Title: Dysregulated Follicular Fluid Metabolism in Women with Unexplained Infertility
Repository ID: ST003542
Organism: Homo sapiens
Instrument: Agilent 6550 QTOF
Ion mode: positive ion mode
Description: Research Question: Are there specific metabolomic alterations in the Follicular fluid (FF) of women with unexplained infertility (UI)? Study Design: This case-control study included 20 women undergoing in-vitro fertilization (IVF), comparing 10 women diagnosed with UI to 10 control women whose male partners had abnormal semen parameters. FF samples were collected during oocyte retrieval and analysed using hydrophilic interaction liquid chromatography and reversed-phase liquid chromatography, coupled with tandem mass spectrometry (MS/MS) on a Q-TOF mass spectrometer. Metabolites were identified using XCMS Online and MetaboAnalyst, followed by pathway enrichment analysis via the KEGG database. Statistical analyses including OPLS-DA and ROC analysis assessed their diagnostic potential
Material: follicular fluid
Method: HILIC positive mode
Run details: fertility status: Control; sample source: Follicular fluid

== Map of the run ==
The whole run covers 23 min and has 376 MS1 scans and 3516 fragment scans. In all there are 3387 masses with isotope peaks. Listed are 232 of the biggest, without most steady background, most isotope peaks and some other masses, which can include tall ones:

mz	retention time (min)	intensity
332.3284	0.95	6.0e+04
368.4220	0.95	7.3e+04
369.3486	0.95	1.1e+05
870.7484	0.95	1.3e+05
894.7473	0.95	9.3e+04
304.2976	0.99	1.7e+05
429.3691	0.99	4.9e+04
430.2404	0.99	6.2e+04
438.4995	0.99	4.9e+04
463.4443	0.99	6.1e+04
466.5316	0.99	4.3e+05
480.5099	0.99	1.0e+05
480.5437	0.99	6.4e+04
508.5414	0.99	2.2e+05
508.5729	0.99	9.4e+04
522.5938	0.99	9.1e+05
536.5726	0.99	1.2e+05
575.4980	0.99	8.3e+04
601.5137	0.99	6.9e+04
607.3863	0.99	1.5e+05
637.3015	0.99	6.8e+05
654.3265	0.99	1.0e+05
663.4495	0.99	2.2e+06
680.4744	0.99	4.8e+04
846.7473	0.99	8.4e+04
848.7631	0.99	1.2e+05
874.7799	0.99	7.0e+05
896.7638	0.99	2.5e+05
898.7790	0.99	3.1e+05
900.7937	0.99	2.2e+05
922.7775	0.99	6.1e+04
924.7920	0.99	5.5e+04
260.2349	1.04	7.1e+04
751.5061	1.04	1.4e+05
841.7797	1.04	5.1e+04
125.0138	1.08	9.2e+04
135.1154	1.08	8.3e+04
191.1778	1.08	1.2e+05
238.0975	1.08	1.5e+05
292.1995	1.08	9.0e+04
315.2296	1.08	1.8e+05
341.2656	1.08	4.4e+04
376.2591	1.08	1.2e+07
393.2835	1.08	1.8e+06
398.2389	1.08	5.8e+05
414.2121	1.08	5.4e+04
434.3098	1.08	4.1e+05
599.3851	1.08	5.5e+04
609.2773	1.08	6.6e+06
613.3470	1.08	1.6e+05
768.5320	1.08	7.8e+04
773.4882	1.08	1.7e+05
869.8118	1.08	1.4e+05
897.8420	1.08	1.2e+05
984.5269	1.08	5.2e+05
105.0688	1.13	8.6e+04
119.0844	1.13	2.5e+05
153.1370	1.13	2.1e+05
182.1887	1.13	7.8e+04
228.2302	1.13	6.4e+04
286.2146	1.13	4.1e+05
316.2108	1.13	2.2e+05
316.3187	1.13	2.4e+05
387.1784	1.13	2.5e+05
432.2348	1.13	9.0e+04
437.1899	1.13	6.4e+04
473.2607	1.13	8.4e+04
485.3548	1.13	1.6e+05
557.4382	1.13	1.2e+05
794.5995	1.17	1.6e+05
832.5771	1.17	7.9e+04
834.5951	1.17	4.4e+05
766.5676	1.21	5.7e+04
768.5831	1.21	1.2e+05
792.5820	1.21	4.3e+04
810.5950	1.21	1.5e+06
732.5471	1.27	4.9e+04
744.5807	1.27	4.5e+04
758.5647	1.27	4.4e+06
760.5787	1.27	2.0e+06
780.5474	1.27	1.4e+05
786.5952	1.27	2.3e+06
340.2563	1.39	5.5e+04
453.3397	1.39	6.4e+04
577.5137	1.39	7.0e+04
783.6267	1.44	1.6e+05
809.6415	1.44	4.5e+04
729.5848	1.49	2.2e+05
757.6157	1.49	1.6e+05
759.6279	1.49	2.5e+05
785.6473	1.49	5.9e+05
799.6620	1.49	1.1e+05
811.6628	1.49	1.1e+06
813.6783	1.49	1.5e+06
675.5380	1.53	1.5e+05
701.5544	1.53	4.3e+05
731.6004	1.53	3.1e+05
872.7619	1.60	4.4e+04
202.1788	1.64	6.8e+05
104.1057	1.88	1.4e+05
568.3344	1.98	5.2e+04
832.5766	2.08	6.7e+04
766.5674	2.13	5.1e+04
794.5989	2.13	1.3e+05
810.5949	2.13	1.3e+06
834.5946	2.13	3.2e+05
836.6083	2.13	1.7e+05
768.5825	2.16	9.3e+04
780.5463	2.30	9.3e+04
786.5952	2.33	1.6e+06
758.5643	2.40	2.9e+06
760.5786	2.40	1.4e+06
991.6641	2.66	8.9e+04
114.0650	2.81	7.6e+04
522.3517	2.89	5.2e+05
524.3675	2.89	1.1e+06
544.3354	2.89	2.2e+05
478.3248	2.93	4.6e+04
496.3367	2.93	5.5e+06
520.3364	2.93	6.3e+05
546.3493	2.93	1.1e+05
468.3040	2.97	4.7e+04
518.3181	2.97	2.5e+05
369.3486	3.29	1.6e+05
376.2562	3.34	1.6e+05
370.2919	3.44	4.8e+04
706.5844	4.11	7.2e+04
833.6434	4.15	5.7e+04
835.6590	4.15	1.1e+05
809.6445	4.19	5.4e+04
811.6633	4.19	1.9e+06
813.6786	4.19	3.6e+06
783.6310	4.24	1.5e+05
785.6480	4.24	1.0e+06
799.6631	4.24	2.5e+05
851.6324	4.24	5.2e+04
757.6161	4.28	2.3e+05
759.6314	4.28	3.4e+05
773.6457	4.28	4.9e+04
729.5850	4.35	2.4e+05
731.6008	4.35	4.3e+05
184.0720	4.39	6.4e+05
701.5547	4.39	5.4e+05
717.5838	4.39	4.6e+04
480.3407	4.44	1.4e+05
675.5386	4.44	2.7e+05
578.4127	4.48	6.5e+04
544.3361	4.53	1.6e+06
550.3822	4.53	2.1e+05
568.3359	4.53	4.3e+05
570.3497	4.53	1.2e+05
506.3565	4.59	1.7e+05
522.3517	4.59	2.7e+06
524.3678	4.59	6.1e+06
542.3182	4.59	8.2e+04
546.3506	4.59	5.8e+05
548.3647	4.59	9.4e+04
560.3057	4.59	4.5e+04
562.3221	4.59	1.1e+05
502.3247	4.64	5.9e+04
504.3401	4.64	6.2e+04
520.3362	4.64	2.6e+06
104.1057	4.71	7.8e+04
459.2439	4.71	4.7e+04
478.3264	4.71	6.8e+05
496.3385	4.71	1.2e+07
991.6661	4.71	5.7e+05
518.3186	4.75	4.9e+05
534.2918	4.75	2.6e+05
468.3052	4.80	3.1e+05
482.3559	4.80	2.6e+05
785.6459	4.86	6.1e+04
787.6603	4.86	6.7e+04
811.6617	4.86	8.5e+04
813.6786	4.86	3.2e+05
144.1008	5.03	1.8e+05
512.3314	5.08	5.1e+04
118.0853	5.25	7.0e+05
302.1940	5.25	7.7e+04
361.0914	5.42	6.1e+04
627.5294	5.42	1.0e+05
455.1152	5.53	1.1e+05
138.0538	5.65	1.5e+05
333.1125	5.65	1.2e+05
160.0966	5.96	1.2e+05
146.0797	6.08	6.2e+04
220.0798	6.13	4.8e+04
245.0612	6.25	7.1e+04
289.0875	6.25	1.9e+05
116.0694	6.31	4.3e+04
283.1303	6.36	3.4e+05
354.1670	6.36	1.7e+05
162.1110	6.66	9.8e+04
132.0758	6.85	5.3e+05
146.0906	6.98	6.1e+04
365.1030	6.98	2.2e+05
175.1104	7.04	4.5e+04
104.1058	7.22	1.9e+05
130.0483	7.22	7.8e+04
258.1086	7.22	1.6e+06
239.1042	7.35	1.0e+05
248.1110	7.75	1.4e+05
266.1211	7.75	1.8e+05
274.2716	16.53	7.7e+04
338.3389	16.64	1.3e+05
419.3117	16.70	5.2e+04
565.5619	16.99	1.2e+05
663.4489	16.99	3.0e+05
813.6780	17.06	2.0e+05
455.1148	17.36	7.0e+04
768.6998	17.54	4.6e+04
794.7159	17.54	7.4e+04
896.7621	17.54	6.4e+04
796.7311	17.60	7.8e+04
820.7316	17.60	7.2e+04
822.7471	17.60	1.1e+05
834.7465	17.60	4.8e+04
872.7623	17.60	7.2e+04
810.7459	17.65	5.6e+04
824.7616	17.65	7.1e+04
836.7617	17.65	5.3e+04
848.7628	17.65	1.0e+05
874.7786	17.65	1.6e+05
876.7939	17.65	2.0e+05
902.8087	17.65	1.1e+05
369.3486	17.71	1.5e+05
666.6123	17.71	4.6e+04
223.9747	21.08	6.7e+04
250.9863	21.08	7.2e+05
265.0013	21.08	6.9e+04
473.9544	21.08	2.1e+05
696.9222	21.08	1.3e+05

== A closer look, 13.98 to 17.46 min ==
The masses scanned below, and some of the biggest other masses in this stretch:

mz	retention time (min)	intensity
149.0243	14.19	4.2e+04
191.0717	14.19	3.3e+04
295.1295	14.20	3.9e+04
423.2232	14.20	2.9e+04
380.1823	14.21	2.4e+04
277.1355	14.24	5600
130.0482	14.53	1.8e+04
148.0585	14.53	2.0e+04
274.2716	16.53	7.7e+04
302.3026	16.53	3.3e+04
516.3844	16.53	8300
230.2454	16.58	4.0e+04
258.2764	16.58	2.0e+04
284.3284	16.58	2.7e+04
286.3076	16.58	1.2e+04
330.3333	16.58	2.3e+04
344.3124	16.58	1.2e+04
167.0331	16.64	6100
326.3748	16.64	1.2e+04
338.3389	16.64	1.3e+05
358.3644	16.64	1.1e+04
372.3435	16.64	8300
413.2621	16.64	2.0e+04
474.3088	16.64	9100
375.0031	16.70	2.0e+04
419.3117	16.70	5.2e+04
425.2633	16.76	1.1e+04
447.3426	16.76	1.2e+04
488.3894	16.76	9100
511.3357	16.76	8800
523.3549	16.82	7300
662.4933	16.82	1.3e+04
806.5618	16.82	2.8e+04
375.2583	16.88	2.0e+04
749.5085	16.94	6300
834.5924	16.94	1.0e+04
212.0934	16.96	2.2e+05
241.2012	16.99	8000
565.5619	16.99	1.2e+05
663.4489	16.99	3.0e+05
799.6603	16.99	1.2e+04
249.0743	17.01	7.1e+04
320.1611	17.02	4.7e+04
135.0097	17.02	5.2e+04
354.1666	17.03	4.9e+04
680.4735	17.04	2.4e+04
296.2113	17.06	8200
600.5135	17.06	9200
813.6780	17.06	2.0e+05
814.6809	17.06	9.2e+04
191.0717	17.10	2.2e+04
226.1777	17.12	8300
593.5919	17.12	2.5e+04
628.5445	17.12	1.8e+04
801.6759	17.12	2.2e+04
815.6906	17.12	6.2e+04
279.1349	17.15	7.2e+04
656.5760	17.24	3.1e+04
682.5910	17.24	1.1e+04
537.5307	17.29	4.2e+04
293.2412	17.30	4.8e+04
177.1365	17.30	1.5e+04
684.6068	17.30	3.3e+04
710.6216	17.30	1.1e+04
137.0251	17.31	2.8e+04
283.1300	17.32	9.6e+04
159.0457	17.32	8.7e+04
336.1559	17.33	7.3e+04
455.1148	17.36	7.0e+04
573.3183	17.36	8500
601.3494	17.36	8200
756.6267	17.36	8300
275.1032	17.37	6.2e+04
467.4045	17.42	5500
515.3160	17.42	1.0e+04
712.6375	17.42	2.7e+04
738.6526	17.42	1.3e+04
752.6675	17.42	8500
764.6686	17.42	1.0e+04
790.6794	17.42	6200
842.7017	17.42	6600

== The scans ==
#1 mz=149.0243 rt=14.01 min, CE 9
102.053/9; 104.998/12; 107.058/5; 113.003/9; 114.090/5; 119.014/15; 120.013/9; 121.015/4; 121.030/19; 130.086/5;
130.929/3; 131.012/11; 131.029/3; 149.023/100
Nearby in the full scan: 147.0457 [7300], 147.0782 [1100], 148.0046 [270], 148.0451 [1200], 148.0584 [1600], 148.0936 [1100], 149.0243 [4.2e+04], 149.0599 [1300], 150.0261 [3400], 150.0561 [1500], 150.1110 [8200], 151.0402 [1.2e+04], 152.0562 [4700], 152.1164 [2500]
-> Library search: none. No confident formula. Precursor loses CO to 121.030, CH2O to 119.014, 2 H2O to 113.003.

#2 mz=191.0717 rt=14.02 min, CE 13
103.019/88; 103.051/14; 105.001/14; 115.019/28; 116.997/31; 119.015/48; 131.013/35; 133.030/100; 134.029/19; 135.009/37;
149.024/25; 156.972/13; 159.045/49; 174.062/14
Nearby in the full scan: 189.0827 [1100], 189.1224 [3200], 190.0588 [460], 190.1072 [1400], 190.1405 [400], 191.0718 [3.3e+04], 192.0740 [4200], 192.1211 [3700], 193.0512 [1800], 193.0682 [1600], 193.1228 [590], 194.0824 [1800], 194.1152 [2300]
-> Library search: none. No confident formula. Precursor loses CH4O to 159.045, C3H6 to 149.024, C4H8 to 135.009.

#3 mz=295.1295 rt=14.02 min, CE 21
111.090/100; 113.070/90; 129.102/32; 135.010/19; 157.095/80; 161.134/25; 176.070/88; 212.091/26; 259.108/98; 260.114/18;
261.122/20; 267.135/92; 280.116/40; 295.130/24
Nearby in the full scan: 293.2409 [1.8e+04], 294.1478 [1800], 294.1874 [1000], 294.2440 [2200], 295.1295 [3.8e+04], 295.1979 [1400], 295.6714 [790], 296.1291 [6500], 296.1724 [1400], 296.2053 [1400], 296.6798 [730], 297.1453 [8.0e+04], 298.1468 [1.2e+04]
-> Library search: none. Ranked ion formulas (unconfirmed): C11H23N2O5S+ 0.21. Precursor loses CO to 267.135, 2 H2O to 259.108. Fragments with one fitting formula: 113.070 C5H9N2O+, 111.090 C6H11N2+.

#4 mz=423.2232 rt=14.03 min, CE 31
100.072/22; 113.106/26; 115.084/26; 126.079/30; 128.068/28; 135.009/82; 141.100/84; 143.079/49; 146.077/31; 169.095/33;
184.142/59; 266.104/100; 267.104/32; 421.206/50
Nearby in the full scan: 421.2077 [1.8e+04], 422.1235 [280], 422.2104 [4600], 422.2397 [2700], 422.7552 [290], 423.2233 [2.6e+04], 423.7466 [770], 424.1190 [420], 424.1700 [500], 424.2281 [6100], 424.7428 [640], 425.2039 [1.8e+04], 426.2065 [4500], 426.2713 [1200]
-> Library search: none. No confident formula. Fragments with one fitting formula: 169.095 C8H13N2O2+, 141.100 C7H13N2O+, 113.106 C6H13N2+.

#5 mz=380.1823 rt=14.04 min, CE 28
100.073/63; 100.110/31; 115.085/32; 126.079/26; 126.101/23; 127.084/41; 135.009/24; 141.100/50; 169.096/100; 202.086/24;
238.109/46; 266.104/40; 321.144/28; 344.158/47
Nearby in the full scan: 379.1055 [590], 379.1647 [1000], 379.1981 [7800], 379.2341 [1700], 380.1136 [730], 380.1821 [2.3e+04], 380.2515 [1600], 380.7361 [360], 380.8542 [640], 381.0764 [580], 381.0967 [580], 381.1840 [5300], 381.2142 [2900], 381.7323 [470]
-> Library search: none. No confident formula. Fragments with one fitting formula: 169.096 C8H13N2O2+, 141.100 C7H13N2O+.

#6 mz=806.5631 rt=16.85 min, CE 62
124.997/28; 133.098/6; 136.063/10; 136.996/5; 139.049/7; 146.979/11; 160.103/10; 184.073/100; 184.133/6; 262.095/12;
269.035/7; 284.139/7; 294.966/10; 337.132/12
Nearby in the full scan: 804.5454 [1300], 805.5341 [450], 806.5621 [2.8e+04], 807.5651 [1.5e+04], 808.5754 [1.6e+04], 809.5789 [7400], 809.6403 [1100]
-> Composition C46H81NO8P+; not identified further. A better scan would help confirm this.

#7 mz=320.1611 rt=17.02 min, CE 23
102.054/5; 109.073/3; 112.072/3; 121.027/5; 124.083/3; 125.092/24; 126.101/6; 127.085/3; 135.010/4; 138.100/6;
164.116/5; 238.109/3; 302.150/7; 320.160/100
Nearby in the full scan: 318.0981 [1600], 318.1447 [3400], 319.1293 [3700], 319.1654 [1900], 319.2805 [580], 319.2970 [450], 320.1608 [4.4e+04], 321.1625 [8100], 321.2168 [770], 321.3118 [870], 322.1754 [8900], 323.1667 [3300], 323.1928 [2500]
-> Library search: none. No confident formula. Precursor loses H2O to 302.150. Fragments with one fitting formula: 127.085 C6H11N2O+, 126.101 C6H12N3+, 121.027 C7H5O2+, 102.054 C4H8NO2+.

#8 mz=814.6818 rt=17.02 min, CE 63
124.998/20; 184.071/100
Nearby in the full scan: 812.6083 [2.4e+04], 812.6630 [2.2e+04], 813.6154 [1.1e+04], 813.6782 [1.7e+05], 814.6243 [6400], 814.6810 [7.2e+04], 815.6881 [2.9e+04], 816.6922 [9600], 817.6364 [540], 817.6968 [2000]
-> Lipid SM 42:2;O2 (C47H93N2O6P, [M+H]+); chains and positions are not fixed. What was isolated is the M+1 isotope of that ion.

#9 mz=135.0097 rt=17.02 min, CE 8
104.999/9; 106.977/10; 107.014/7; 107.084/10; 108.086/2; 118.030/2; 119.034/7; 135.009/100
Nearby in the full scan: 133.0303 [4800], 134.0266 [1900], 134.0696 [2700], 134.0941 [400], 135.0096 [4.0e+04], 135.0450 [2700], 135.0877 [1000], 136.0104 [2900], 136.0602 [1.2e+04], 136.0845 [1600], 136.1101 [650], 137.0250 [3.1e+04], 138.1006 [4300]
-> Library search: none. No confident formula. Precursor loses CO to 107.014, C2H4 to 106.977, CH2O to 104.999.

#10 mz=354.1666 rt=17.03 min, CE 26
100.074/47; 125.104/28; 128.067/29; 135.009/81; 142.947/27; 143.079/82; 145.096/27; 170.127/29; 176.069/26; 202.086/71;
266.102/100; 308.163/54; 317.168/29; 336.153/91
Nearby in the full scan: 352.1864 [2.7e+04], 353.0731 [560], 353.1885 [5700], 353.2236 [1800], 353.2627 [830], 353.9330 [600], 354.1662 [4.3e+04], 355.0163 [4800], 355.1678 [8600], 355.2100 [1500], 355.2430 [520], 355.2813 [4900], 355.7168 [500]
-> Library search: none. No confident formula. Fragments with one fitting formula: 170.127 C8H16N3O+, 145.096 C6H13N2O2+.

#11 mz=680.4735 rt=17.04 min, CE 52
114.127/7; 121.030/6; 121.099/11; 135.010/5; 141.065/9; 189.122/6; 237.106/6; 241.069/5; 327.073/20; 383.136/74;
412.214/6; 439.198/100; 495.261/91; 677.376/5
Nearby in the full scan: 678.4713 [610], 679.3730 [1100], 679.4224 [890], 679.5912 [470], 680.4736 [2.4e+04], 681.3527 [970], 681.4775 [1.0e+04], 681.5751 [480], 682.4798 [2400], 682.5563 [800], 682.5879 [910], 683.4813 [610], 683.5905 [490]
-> Composition C42H67NO4P+; not identified further. This ion alone may not settle the call.
Peaks: 495.261 = C30H40O4P+ | 439.198 = C26H32O4P+ | 383.136 = C22H24O4P+ | 121.099 = C9H13+ | 114.127 = C7H16N+

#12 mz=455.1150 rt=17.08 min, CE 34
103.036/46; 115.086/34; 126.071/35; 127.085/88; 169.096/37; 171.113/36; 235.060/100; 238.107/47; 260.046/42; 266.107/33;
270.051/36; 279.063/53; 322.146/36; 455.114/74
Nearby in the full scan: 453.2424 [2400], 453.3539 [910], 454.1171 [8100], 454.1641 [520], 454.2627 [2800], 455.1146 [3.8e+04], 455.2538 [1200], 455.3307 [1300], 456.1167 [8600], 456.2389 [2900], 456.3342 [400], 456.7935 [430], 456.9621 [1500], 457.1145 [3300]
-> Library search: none. No confident formula. Fragments with one fitting formula: 169.096 C8H13N2O2+, 127.085 C6H11N2O+, 115.086 C5H11N2O+.

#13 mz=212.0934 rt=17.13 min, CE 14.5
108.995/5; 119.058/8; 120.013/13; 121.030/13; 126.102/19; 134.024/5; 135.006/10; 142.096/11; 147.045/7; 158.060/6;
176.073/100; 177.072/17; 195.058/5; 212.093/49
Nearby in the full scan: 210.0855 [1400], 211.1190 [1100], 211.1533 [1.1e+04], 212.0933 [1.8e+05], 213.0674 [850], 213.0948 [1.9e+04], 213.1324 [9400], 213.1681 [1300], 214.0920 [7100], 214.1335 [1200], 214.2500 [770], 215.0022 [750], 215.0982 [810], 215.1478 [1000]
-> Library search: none. No confident formula. Precursor loses 2 H2O to 176.073, C3H9NO2 to 121.030. Fragments with one fitting formula: 126.102 C6H12N3+.

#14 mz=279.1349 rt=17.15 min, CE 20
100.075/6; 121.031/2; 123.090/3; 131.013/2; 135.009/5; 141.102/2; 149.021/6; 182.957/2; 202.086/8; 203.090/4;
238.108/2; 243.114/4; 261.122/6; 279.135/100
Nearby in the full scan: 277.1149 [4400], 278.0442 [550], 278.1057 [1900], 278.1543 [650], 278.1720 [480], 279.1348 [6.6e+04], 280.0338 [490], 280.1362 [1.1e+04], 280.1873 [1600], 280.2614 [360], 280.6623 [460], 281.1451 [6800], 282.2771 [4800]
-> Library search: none. No confident formula. Precursor loses 2 H2O to 243.114. Fragments with one fitting formula: 100.075 C5H10NO+.

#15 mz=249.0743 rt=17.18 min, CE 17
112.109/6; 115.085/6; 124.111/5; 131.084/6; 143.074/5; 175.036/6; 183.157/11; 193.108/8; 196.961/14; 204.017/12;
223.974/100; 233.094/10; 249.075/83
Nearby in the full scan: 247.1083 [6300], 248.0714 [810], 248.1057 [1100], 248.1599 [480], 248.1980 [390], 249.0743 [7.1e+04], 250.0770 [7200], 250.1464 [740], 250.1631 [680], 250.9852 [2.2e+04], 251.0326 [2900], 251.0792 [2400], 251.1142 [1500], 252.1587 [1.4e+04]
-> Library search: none. No confident formula. Precursor loses C2H7N to 204.017. Fragments with one fitting formula: 131.084 C10H11+.

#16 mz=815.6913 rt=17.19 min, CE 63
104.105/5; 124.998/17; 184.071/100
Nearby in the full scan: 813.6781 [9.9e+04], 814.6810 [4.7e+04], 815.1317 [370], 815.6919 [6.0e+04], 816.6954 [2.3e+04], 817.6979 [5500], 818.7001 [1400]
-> Ion C47H96N2O6P+, likely [M+H]+ of C47H95N2O6P; structure open. Likely class: Sphingolipids.
Peaks: 184.071 = C5H15NO4P+

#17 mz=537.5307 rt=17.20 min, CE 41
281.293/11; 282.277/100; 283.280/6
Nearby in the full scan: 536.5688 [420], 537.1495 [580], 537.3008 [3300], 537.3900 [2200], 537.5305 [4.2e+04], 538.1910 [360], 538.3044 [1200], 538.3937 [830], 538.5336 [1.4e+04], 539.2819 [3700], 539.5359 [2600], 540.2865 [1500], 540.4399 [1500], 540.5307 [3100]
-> [M+H]+ of C34H68N2O2; a weak lead is N-[2-(hexadecanoylamino)ethyl]hexadecanamide, CCCCCCCCCCCCCCCC(=O)NCCNC(=O)CCCCCCCCCCCCCCC or something close to it. Likely class: Fatty Acyls.
Peaks: 282.277 = C18H36NO+ | 281.293 = C18H37N2+

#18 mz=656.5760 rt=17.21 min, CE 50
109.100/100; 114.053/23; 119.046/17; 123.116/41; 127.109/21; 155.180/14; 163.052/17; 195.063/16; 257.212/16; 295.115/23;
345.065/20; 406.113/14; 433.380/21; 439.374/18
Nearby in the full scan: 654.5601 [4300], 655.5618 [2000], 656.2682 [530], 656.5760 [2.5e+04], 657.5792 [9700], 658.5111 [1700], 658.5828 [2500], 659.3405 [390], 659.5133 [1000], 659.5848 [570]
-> Ion formula probably C39H78NO6+. A better scan would help confirm this.

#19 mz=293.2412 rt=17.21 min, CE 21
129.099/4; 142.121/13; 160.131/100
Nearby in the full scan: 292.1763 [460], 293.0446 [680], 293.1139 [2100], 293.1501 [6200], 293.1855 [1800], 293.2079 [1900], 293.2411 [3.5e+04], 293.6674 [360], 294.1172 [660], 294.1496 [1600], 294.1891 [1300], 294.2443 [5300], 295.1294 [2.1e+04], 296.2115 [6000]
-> Tentatively Edetol, CC(O)CN(CCN(CC(C)O)CC(C)O)CC(C)O (C14H32N2O4, [M+H]+). This spectrum alone may not be enough to confirm it.
Candidates for C14H32N2O4 [M+H]+, with the chance of each: Edetol, CC(O)CN(CCN(CC(C)O)CC(C)O)CC(C)O: 0.63 | none of these: 0.37
Peaks: 160.131 = C8H18NO2+ | 142.121 = C8H16NO+

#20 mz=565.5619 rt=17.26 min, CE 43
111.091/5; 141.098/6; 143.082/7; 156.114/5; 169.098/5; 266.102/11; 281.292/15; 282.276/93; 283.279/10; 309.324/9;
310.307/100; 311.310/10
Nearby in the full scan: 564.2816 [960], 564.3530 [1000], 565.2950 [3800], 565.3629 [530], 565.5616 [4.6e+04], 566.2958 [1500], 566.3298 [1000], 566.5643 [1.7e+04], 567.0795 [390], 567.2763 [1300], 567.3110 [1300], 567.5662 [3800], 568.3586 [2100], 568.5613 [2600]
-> Likely N-[2-(hexadecanoylamino)ethyl]octadecanamide, CCCCCCCCCCCCCCCCCC(=O)NCCNC(=O)CCCCCCCCCCCCCCC or a close isomer (C36H72N2O2, [M+H]+).
Peaks: 310.307 = C20H40NO+ | 309.324 = C20H41N2+ | 282.276 = C18H36NO+ | 281.292 = C18H37N2+ | 111.091 = C6H11N2+

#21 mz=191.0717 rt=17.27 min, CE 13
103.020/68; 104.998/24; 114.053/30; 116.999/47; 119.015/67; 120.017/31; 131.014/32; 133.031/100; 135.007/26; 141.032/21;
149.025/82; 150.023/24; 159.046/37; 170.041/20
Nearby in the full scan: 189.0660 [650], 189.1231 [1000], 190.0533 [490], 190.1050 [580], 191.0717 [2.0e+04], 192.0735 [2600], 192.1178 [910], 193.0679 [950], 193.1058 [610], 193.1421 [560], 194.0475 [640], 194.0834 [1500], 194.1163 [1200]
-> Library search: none. No confident formula. Precursor loses CH4O to 159.046, C3H6 to 149.025.

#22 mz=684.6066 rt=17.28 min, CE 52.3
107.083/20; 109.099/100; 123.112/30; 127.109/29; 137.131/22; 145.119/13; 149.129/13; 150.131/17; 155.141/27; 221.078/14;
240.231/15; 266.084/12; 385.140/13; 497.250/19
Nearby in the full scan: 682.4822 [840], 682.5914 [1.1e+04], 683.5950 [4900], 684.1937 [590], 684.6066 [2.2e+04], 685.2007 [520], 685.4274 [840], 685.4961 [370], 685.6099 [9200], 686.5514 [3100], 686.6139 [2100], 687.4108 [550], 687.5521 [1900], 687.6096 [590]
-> Ion formula probably C41H82NO6+. A better scan would help confirm this. Much of the strong signal is not assigned to this ion.

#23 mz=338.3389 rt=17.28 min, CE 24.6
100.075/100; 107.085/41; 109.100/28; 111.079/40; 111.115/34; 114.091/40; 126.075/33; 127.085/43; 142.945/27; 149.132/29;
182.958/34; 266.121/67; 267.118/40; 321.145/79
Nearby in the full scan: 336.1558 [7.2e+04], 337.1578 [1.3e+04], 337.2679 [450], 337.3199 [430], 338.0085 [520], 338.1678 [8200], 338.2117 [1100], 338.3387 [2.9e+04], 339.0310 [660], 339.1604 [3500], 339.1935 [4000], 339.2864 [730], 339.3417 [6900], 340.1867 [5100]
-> Ion formula probably C22H44NO+. Much of the strong signal is not assigned to this ion.

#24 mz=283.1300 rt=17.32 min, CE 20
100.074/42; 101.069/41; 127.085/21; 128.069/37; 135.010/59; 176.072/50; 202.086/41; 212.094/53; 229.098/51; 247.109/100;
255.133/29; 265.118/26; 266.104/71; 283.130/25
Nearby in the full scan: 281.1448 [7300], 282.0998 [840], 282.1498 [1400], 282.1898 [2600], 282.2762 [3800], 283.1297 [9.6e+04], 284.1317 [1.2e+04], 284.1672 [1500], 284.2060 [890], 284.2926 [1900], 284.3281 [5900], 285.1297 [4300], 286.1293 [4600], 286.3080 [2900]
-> Ion C10H23N2O5S+, likely [M+H]+ of C10H22N2O5S; structure open.
Peaks: 283.130 = C10H23N2O5S+ (precursor) | 266.104 = C10H20NO5S+ | 247.109 = C10H19N2O3S+ | 229.098 = C10H17N2O2S+ | 212.094 = C7H18NO4S+ | 176.072 = C7H14NO2S+ | 135.010 = C4H7O3S+ | 128.069 = C6H10NO2+ | 127.085 = C6H11N2O+ | 100.074 = C5H10NO+

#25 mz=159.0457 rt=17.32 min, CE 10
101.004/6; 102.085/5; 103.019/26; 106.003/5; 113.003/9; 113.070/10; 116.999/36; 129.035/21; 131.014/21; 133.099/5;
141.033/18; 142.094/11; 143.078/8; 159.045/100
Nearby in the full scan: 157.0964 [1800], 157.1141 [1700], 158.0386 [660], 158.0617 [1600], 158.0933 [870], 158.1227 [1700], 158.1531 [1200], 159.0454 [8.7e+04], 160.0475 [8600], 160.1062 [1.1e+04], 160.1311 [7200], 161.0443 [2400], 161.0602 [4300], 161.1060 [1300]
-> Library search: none. No confident formula. Precursor loses C2H4 to 131.014, CH2O to 129.035, C3H6 to 116.999, C2H6O to 113.003. Fragments with one fitting formula: 113.070 C5H9N2O+.

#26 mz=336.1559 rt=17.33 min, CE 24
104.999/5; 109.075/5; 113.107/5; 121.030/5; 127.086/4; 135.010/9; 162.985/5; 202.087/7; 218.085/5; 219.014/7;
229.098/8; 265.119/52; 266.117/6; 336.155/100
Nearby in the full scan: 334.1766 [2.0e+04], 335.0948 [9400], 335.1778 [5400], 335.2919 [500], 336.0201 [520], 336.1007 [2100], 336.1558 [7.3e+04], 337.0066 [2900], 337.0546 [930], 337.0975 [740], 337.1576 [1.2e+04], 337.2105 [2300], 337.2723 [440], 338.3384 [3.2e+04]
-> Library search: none. Ranked ion formulas (unconfirmed): C13H26N3O5S+ 0.15. Fragments with one fitting formula: 127.086 C6H11N2O+, 113.107 C6H13N2+, 109.075 C6H9N2+.

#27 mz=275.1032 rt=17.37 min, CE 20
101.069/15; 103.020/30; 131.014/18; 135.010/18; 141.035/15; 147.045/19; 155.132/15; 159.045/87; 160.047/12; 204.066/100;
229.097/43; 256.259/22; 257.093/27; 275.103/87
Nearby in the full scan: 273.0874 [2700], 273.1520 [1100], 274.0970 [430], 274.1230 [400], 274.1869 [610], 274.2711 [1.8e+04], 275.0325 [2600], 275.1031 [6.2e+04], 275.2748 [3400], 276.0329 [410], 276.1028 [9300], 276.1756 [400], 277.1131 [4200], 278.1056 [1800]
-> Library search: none. No confident formula. Precursor loses H2O to 257.093, CH2O2 to 229.097.

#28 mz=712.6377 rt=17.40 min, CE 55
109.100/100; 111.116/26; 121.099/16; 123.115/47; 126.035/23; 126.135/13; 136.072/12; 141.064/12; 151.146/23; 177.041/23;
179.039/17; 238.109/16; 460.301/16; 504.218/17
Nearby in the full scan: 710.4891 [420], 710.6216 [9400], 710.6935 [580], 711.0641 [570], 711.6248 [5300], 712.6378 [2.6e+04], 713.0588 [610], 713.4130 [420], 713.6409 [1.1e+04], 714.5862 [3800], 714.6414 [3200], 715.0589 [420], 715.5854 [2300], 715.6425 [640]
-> Ion formula probably C43H86NO6+.
Peaks: 123.115 = C9H15+ | 121.099 = C9H13+ | 111.116 = C8H15+ | 109.100 = C8H13+

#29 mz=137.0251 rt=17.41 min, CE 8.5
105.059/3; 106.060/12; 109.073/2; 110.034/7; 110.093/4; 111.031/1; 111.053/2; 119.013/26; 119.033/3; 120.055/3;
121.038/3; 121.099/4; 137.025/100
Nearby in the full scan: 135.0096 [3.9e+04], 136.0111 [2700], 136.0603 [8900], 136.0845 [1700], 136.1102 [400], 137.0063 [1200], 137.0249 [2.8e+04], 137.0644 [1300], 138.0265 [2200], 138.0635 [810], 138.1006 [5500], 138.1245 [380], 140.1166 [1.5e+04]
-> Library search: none. No confident formula. Precursor loses H2O to 119.013.

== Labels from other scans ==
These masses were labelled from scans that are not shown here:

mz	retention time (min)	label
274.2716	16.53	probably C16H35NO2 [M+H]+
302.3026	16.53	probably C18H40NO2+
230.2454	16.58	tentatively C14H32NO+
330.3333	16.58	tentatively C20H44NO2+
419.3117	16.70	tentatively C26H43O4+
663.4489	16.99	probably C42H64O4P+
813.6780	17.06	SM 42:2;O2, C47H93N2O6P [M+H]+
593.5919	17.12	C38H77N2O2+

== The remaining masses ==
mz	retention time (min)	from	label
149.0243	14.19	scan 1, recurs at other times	unknown (perhaps background, or a peak's tail)
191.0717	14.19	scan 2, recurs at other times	unknown (perhaps background, or a peak's tail)
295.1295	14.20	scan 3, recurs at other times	unknown (perhaps background, or a peak's tail)
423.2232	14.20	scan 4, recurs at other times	unknown (perhaps background, or a peak's tail)
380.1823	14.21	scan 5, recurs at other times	unknown (perhaps background, or a peak's tail)
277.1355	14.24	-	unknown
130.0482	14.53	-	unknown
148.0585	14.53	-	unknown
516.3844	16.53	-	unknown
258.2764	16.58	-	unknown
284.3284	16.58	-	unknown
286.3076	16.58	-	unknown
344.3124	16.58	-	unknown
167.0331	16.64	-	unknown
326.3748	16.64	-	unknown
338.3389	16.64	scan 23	tentatively C22H44NO+ (the spectrum may be mixed)
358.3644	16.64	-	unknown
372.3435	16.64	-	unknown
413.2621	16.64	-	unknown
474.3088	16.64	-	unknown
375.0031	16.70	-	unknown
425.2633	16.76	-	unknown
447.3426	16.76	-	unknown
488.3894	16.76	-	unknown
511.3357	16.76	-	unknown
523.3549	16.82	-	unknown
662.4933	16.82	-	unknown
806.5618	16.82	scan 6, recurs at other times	probably C46H81NO8P+ (perhaps background, or a peak's tail)
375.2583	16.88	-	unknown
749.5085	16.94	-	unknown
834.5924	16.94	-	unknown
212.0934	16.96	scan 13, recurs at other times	unknown (perhaps background, or a peak's tail)
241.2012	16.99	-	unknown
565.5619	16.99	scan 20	likely N-[2-(hexadecanoylamino)ethyl]octadecanamide or an isomer, C36H72N2O2 [M+H]+, usually a lab contaminant
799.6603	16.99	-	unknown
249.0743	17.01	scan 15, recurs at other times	unknown (perhaps background, or a peak's tail)
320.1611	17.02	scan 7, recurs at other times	unknown (perhaps background, or a peak's tail)
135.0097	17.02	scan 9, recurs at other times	unknown (perhaps background, or a peak's tail)
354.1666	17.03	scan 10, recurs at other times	unknown (perhaps background, or a peak's tail)
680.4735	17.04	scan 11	probably C42H67NO4P+
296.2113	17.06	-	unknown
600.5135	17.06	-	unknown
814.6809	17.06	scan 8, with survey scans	probably an isotope peak of 813.6780
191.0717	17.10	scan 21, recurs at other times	unknown (perhaps background, or a peak's tail)
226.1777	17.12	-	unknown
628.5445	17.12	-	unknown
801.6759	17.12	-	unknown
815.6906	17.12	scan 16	probably C47H95N2O6P [M+H]+
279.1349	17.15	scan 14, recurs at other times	unknown (perhaps background, or a peak's tail)
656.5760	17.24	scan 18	tentatively C39H78NO6+
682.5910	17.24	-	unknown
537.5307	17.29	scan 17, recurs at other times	tentatively N-[2-(hexadecanoylamino)ethyl]hexadecanamide or an isomer, C34H68N2O2 [M+H]+, usually a lab contaminant (perhaps background, or a peak's tail)
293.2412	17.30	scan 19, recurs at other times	tentatively Edetol, C14H32N2O4 [M+H]+, usually a lab contaminant (perhaps background, or a peak's tail)
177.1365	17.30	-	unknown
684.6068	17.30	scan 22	tentatively C41H82NO6+ (the spectrum may be mixed)
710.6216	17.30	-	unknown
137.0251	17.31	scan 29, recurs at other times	unknown (perhaps background, or a peak's tail)
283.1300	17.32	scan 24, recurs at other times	probably C10H22N2O5S [M+H]+ (perhaps background, or a peak's tail)
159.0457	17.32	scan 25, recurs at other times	unknown (perhaps background, or a peak's tail)
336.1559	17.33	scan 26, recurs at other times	unknown (perhaps background, or a peak's tail)
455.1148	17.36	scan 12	unknown
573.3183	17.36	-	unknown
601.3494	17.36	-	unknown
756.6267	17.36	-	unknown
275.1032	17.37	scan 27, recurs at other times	unknown (perhaps background, or a peak's tail)
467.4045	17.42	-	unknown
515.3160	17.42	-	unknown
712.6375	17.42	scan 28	tentatively C43H86NO6+
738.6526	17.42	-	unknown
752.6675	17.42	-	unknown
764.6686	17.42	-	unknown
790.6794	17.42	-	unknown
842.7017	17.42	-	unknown